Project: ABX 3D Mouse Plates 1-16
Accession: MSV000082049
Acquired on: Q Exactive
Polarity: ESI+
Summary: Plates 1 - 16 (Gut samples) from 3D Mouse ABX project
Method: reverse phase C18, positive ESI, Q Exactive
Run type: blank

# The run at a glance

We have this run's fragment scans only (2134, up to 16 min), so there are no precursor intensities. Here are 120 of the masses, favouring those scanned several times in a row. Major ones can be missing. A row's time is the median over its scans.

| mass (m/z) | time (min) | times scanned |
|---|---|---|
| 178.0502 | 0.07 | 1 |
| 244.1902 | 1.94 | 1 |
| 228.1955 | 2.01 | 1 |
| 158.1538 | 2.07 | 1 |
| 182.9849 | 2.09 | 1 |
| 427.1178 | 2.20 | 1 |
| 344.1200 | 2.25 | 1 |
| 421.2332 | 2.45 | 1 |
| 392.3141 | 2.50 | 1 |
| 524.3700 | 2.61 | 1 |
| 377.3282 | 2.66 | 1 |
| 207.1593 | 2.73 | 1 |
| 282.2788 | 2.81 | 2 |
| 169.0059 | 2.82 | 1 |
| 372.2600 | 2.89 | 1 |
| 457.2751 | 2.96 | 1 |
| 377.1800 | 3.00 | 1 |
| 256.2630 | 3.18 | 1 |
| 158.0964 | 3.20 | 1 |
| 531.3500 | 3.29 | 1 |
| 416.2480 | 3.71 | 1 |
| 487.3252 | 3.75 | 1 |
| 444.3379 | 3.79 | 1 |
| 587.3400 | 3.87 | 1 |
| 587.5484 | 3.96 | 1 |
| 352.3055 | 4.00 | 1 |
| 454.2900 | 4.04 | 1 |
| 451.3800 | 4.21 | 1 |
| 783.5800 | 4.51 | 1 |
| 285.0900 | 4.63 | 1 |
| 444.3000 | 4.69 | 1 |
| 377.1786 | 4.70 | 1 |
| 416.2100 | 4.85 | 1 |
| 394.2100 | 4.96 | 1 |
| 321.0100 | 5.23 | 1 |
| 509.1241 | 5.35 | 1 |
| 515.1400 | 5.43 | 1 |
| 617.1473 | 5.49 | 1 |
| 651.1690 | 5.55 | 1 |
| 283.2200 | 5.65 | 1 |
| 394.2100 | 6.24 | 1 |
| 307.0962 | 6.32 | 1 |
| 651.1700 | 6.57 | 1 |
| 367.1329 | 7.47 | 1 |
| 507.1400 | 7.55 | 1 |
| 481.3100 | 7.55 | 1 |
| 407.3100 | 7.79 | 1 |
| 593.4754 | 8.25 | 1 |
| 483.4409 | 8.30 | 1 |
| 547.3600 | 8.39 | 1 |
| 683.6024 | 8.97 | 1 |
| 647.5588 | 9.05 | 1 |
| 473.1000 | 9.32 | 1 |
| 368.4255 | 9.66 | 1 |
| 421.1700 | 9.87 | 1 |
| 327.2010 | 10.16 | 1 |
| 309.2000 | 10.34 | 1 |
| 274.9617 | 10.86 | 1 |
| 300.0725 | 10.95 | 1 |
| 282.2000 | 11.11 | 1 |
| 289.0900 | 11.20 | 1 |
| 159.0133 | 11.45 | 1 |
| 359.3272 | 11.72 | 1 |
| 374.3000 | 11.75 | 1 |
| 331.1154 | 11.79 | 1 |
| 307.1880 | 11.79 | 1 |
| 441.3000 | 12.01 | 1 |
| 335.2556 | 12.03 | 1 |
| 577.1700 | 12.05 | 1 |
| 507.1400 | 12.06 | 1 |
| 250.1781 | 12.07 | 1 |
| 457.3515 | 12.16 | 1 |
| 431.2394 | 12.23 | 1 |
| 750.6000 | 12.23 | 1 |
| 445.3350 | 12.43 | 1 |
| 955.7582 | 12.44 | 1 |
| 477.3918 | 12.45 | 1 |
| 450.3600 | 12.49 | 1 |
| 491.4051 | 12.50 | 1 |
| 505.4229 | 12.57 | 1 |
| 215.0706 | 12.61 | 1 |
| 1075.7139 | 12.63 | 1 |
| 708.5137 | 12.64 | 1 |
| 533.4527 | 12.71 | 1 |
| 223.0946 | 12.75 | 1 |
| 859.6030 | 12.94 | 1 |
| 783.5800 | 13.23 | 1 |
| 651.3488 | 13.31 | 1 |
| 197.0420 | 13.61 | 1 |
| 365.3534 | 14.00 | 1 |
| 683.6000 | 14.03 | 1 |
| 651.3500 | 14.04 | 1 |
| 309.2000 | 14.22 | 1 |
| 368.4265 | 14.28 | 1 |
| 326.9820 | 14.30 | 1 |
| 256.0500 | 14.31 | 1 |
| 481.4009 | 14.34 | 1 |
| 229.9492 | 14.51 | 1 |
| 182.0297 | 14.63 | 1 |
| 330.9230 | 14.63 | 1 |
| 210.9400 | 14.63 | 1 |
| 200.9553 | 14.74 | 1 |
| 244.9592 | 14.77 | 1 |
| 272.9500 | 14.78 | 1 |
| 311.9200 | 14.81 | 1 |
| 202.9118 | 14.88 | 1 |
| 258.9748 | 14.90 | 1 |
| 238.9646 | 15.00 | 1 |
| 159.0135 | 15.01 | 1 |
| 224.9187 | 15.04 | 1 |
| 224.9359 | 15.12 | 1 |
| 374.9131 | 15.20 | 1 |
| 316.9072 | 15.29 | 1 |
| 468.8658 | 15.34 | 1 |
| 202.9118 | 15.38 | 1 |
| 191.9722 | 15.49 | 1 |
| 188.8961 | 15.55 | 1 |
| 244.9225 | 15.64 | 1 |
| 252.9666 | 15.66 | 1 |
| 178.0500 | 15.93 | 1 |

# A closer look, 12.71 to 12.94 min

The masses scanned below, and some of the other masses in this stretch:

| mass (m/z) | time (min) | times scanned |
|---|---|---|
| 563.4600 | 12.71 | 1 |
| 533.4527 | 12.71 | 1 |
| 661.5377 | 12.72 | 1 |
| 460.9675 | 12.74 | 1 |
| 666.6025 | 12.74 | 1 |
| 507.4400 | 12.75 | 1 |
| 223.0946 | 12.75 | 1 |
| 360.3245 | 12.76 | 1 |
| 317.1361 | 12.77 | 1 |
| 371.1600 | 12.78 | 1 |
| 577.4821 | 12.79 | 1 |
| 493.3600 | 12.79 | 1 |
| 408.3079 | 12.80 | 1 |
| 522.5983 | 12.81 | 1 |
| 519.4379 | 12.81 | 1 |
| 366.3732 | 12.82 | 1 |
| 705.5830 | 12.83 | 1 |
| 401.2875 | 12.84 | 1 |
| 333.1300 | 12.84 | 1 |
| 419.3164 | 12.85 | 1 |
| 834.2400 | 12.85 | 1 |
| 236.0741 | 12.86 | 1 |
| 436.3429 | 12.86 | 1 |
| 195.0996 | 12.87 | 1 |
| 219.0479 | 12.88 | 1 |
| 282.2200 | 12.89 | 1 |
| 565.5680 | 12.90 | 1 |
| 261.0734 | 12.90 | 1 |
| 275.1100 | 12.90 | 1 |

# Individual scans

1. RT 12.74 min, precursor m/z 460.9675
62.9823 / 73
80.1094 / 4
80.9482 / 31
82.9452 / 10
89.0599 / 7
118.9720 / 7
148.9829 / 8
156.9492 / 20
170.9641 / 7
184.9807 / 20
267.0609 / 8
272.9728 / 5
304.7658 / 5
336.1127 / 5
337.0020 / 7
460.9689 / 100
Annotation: Likely inorganic or metal-containing ion. (p = 0.80)

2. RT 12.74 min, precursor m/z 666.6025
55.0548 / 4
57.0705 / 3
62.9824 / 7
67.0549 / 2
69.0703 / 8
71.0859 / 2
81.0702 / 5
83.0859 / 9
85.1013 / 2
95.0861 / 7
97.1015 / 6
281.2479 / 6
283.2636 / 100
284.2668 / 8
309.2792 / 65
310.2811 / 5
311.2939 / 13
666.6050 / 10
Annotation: C41H80NO5+; most likely C41H76O5 as [M+NH4]+. No structure assigned. (p = 0.95).
Assigned peaks: m/z 69.0703 C5H9+; m/z 81.0702 C6H9+; m/z 83.0859 C6H11+; m/z 95.0861 C7H11+; m/z 97.1015 C7H13+; m/z 281.2479 C18H33O2+; m/z 283.2636 C18H35O2+; m/z 309.2792 C20H37O2+; m/z 311.2939 C20H39O2+; m/z 666.6050 precursor

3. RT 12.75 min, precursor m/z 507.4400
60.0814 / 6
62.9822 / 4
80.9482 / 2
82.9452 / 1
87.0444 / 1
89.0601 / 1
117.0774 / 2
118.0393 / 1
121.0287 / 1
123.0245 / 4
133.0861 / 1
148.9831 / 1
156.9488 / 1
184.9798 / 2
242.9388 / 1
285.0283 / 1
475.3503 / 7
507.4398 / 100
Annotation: Low-mass fragments fit 89.0601 C4H9O2+, 87.0444 C4H7O2+, 60.0814 C3H10N+.

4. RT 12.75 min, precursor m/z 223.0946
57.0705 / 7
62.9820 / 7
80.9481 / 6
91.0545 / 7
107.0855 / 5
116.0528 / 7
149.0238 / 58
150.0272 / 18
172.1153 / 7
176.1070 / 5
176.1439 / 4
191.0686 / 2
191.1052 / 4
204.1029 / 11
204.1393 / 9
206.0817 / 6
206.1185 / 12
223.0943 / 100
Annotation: Low-mass fragments fit 107.0855 C8H11+, 57.0705 C4H9+.

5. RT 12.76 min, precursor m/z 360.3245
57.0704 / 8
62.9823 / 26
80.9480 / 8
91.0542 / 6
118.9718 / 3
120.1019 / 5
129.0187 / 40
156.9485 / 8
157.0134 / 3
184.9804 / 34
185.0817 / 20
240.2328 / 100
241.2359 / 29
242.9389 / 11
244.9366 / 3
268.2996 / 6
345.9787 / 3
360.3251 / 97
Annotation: Low-mass fragments fit 120.1019 C5H14NO2+, 91.0542 C7H7+, 57.0704 C4H9+.

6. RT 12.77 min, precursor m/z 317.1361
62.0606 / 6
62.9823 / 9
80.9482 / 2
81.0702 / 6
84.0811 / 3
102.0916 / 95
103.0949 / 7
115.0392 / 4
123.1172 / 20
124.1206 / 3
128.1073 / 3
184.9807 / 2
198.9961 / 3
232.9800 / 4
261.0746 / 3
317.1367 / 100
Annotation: Low-mass fragments fit 123.1172 C9H15+, 81.0702 C6H9+, 62.0606 C2H8NO+.

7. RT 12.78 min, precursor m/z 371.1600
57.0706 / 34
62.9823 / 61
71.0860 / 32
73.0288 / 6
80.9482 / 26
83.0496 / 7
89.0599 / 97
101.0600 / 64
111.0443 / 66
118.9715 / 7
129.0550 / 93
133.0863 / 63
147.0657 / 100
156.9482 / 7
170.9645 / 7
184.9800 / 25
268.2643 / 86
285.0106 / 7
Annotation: Formula candidates: C20H23N2O5+, score 0.28. Low-mass fragments fit 89.0599 C4H9O2+, 73.0288 C3H5O2+, 71.0860 C5H11+, 57.0706 C4H9+.

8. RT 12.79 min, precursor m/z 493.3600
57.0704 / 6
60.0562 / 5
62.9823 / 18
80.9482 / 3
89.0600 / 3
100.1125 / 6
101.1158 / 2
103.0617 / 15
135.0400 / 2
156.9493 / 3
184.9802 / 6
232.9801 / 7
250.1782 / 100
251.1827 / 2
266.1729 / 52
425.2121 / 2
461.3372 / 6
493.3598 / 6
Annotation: Low-mass fragments fit 100.1125 C6H14N+, 57.0704 C4H9+.

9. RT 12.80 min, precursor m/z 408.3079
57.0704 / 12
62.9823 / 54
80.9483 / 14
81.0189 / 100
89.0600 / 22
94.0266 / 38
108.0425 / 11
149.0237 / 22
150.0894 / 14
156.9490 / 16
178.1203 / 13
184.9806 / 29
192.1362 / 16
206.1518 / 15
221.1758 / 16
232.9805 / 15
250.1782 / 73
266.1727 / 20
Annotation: Low-mass fragments fit 89.0600 C4H9O2+, 57.0704 C4H9+.

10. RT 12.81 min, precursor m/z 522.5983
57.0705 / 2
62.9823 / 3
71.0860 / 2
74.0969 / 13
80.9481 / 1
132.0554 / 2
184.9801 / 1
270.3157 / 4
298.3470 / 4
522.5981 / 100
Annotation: Composition C36H76N+; not identified further. (p = 1.00). Class: Organonitrogen compounds.
Assigned peaks: m/z 57.0705 C4H9+; m/z 71.0860 C5H11+; m/z 74.0969 C4H12N+; m/z 270.3157 C18H40N+; m/z 298.3470 C20H44N+; m/z 522.5981 precursor

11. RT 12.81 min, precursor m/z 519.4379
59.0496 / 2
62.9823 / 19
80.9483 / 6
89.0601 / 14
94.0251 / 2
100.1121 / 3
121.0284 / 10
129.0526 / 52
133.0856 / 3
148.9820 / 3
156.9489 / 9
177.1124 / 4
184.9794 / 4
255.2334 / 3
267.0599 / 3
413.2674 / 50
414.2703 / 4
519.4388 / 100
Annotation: Low-mass fragments fit 100.1121 C6H14N+, 89.0601 C4H9O2+.

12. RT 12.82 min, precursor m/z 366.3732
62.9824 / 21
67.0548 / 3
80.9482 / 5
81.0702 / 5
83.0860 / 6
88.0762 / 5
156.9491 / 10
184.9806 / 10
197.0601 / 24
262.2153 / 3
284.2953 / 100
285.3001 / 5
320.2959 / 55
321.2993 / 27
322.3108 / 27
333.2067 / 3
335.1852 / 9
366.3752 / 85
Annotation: C24H48NO+; most likely C24H47NO as [M+H]+. No structure assigned.

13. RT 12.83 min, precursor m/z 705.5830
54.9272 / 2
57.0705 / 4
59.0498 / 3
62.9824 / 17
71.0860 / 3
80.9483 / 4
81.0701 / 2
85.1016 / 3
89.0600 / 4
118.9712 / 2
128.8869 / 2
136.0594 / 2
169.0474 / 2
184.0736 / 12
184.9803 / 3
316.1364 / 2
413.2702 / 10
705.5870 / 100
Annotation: Low-mass fragments fit 89.0600 C4H9O2+, 85.1016 C6H13+, 81.0701 C6H9+, 71.0860 C5H11+, 59.0498 C3H7O+, 57.0705 C4H9+.

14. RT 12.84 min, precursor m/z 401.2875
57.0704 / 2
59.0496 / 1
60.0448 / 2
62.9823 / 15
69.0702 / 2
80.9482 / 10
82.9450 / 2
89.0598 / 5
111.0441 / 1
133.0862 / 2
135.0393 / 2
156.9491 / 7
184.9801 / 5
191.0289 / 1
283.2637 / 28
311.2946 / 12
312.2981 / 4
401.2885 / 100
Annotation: Low-mass fragments fit 89.0598 C4H9O2+, 69.0702 C5H9+, 60.0448 C2H6NO+, 57.0704 C4H9+.

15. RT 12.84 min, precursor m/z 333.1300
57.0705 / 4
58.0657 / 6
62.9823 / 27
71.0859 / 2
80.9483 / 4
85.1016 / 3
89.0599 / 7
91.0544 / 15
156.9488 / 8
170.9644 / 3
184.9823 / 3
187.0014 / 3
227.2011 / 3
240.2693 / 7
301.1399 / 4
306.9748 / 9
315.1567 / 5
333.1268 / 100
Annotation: Low-mass fragments fit 91.0544 C7H7+, 89.0599 C4H9O2+, 85.1016 C6H13+, 71.0859 C5H11+, 58.0657 C3H8N+, 57.0705 C4H9+.

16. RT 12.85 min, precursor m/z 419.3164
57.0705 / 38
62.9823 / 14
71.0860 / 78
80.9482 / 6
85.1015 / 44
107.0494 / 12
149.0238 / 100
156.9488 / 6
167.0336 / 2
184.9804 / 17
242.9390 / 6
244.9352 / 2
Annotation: C26H43O4+; most likely C26H42O4 as [M+H]+. No structure assigned. (p = 0.96).
Assigned peaks: m/z 57.0705 C4H9+; m/z 71.0860 C5H11+; m/z 85.1015 C6H13+; m/z 107.0494 C7H7O+; m/z 149.0238 C8H5O3+

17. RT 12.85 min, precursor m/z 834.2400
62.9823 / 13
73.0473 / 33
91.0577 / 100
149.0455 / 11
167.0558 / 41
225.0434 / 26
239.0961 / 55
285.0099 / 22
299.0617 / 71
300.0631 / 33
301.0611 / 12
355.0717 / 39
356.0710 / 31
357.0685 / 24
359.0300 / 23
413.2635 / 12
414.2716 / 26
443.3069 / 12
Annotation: Likely siloxane background ion. (p = 0.95)

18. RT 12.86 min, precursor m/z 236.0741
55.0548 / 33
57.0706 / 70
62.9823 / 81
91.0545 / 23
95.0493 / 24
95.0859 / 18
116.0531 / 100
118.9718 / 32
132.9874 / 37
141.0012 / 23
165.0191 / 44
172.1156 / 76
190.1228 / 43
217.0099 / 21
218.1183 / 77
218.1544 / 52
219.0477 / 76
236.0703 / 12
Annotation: Tentative composition C12H14NO2S+.

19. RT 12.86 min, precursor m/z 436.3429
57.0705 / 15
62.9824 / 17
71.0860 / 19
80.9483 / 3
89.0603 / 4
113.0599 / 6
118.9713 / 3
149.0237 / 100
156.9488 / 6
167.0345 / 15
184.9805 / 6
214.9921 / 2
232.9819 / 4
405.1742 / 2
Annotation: Composition C26H46NO4+; not identified further. (p = 1.00).
Assigned peaks: m/z 57.0705 C4H9+; m/z 71.0860 C5H11+; m/z 113.0599 C6H9O2+; m/z 149.0237 C8H5O3+; m/z 167.0345 C8H7O4+

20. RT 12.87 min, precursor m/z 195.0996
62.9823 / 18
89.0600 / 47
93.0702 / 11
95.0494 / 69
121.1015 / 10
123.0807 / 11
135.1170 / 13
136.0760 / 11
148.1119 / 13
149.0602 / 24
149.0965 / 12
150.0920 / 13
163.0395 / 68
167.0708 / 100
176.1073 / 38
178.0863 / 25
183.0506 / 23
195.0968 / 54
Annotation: Tentative composition C9H16NaO3+. This spectrum alone may not be enough to confirm it.

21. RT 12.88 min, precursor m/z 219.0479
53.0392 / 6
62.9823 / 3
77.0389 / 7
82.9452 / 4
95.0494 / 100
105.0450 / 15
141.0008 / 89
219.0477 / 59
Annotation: [M+H]+ of C12H10O2S, probably Diphenylsulfone, O=S(=O)(c1ccccc1)c1ccccc1. (p = 0.90). Class: Benzene and substituted derivatives.
Possible structures for C12H10O2S [M+H]+ (probability): Diphenylsulfone, O=S(=O)(c1ccccc1)c1ccccc1, p=90%; none of these, p=10%
Assigned peaks: m/z 53.0392 C4H5+ (loss of C8H6O2S); m/z 77.0389 C6H5+ phenyl; m/z 95.0494 C6H7O+ (loss of C6H4OS); m/z 141.0008 C6H5O2S+ from *S(=O)(=O)c1ccccc1; m/z 219.0477 precursor

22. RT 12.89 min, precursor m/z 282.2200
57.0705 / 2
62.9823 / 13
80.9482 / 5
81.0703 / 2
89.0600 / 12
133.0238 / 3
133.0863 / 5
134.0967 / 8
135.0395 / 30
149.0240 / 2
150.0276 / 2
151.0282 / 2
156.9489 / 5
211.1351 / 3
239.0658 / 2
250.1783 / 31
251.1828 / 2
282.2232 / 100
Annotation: Low-mass fragments fit 134.0967 C9H12N+, 57.0705 C4H9+.

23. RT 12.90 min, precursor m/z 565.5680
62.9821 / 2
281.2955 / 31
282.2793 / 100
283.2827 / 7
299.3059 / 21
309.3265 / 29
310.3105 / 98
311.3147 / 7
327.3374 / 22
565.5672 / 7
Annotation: [M+H]+ of C36H72N2O2; a weak lead is N-[2-(hexadecanoylamino)ethyl]octadecanamide, CCCCCCCCCCCCCCCCCC(=O)NCCNC(=O)CCCCCCCCCCCCCCC or something close to it. (p = 0.52).
Possible structures for C36H72N2O2 [M+H]+ (probability): N-[2-(hexadecanoylamino)ethyl]octadecanamide, CCCCCCCCCCCCCCCCCC(=O)NCCNC(=O)CCCCCCCCCCCCCCC, p=43%; none of these, p=57%
Assigned peaks: m/z 281.2955 C18H37N2+; m/z 282.2793 C18H36NO+; m/z 299.3059 C18H39N2O+; m/z 309.3265 C20H41N2+; m/z 310.3105 C20H40NO+; m/z 327.3374 C20H43N2O+; m/z 565.5672 precursor

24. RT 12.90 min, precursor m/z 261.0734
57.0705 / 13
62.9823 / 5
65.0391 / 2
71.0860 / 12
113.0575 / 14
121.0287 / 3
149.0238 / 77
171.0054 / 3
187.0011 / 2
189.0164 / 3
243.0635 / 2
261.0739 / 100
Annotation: C12H14NaO5+; most likely C12H14O5 as [M+Na]+. No structure assigned. (p = 0.98). Class: Benzene and substituted derivatives.
Assigned peaks: m/z 57.0705 C4H9+; m/z 71.0860 C5H11+ (loss of C7H3NaO5); m/z 113.0575 C4H10NaO2+ (loss of C8H4O3); m/z 149.0238 C8H5O3+ (loss of C4H9NaO2); m/z 261.0739 precursor

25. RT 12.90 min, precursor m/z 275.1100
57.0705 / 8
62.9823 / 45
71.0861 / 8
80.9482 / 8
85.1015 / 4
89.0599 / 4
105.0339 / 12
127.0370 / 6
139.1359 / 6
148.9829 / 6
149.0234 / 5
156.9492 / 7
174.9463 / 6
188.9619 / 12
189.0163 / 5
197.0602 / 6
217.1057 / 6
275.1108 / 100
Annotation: Low-mass fragments fit 89.0599 C4H9O2+, 85.1015 C6H13+, 71.0861 C5H11+, 57.0705 C4H9+.

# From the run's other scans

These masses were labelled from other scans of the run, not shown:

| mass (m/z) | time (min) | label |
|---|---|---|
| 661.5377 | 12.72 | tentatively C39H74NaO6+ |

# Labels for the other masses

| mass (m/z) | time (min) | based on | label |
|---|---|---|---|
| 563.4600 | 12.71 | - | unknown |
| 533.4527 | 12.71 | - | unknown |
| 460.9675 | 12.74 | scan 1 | probably an inorganic or metal-containing ion |
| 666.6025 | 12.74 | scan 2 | probably C41H76O5 [M+NH4]+ |
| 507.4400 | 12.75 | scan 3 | unknown |
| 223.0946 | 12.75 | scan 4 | unknown |
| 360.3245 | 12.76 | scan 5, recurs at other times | unknown (perhaps background, or a peak's tail) |
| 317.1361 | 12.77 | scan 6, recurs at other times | unknown (perhaps background, or a peak's tail) |
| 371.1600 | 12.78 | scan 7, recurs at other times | unknown (perhaps background, or a peak's tail) |
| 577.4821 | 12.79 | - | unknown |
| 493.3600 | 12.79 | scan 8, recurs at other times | unknown (perhaps background, or a peak's tail) |
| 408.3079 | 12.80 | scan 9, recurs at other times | unknown (perhaps background, or a peak's tail) |
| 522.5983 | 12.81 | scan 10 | C36H76N+ |
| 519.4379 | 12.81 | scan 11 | unknown |
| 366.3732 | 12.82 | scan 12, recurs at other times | probably C24H47NO [M+H]+ (perhaps background, or a peak's tail) |
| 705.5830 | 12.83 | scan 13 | unknown |
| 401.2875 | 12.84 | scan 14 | unknown |
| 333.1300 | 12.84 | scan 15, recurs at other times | unknown (perhaps background, or a peak's tail) |
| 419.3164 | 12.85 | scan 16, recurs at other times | probably C26H42O4 [M+H]+ (perhaps background, or a peak's tail) |
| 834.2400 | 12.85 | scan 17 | probably a siloxane background ion |
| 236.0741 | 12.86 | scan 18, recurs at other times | tentatively C12H14NO2S+ (perhaps background, or a peak's tail) |
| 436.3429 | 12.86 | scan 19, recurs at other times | C26H46NO4+ (perhaps background, or a peak's tail) |
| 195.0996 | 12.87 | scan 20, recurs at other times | tentatively C9H16NaO3+ (perhaps background, or a peak's tail) |
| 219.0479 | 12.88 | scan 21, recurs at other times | likely Diphenylsulfone, C12H10O2S [M+H]+, usually a lab contaminant (perhaps background, or a peak's tail) |
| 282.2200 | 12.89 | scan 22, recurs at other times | unknown (perhaps background, or a peak's tail) |
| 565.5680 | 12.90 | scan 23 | tentatively N-[2-(hexadecanoylamino)ethyl]octadecanamide or an isomer, C36H72N2O2 [M+H]+, usually a lab contaminant |
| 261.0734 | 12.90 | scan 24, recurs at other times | probably C12H14O5 [M+Na]+ (perhaps background, or a peak's tail) |
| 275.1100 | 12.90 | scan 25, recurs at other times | unknown (perhaps background, or a peak's tail) |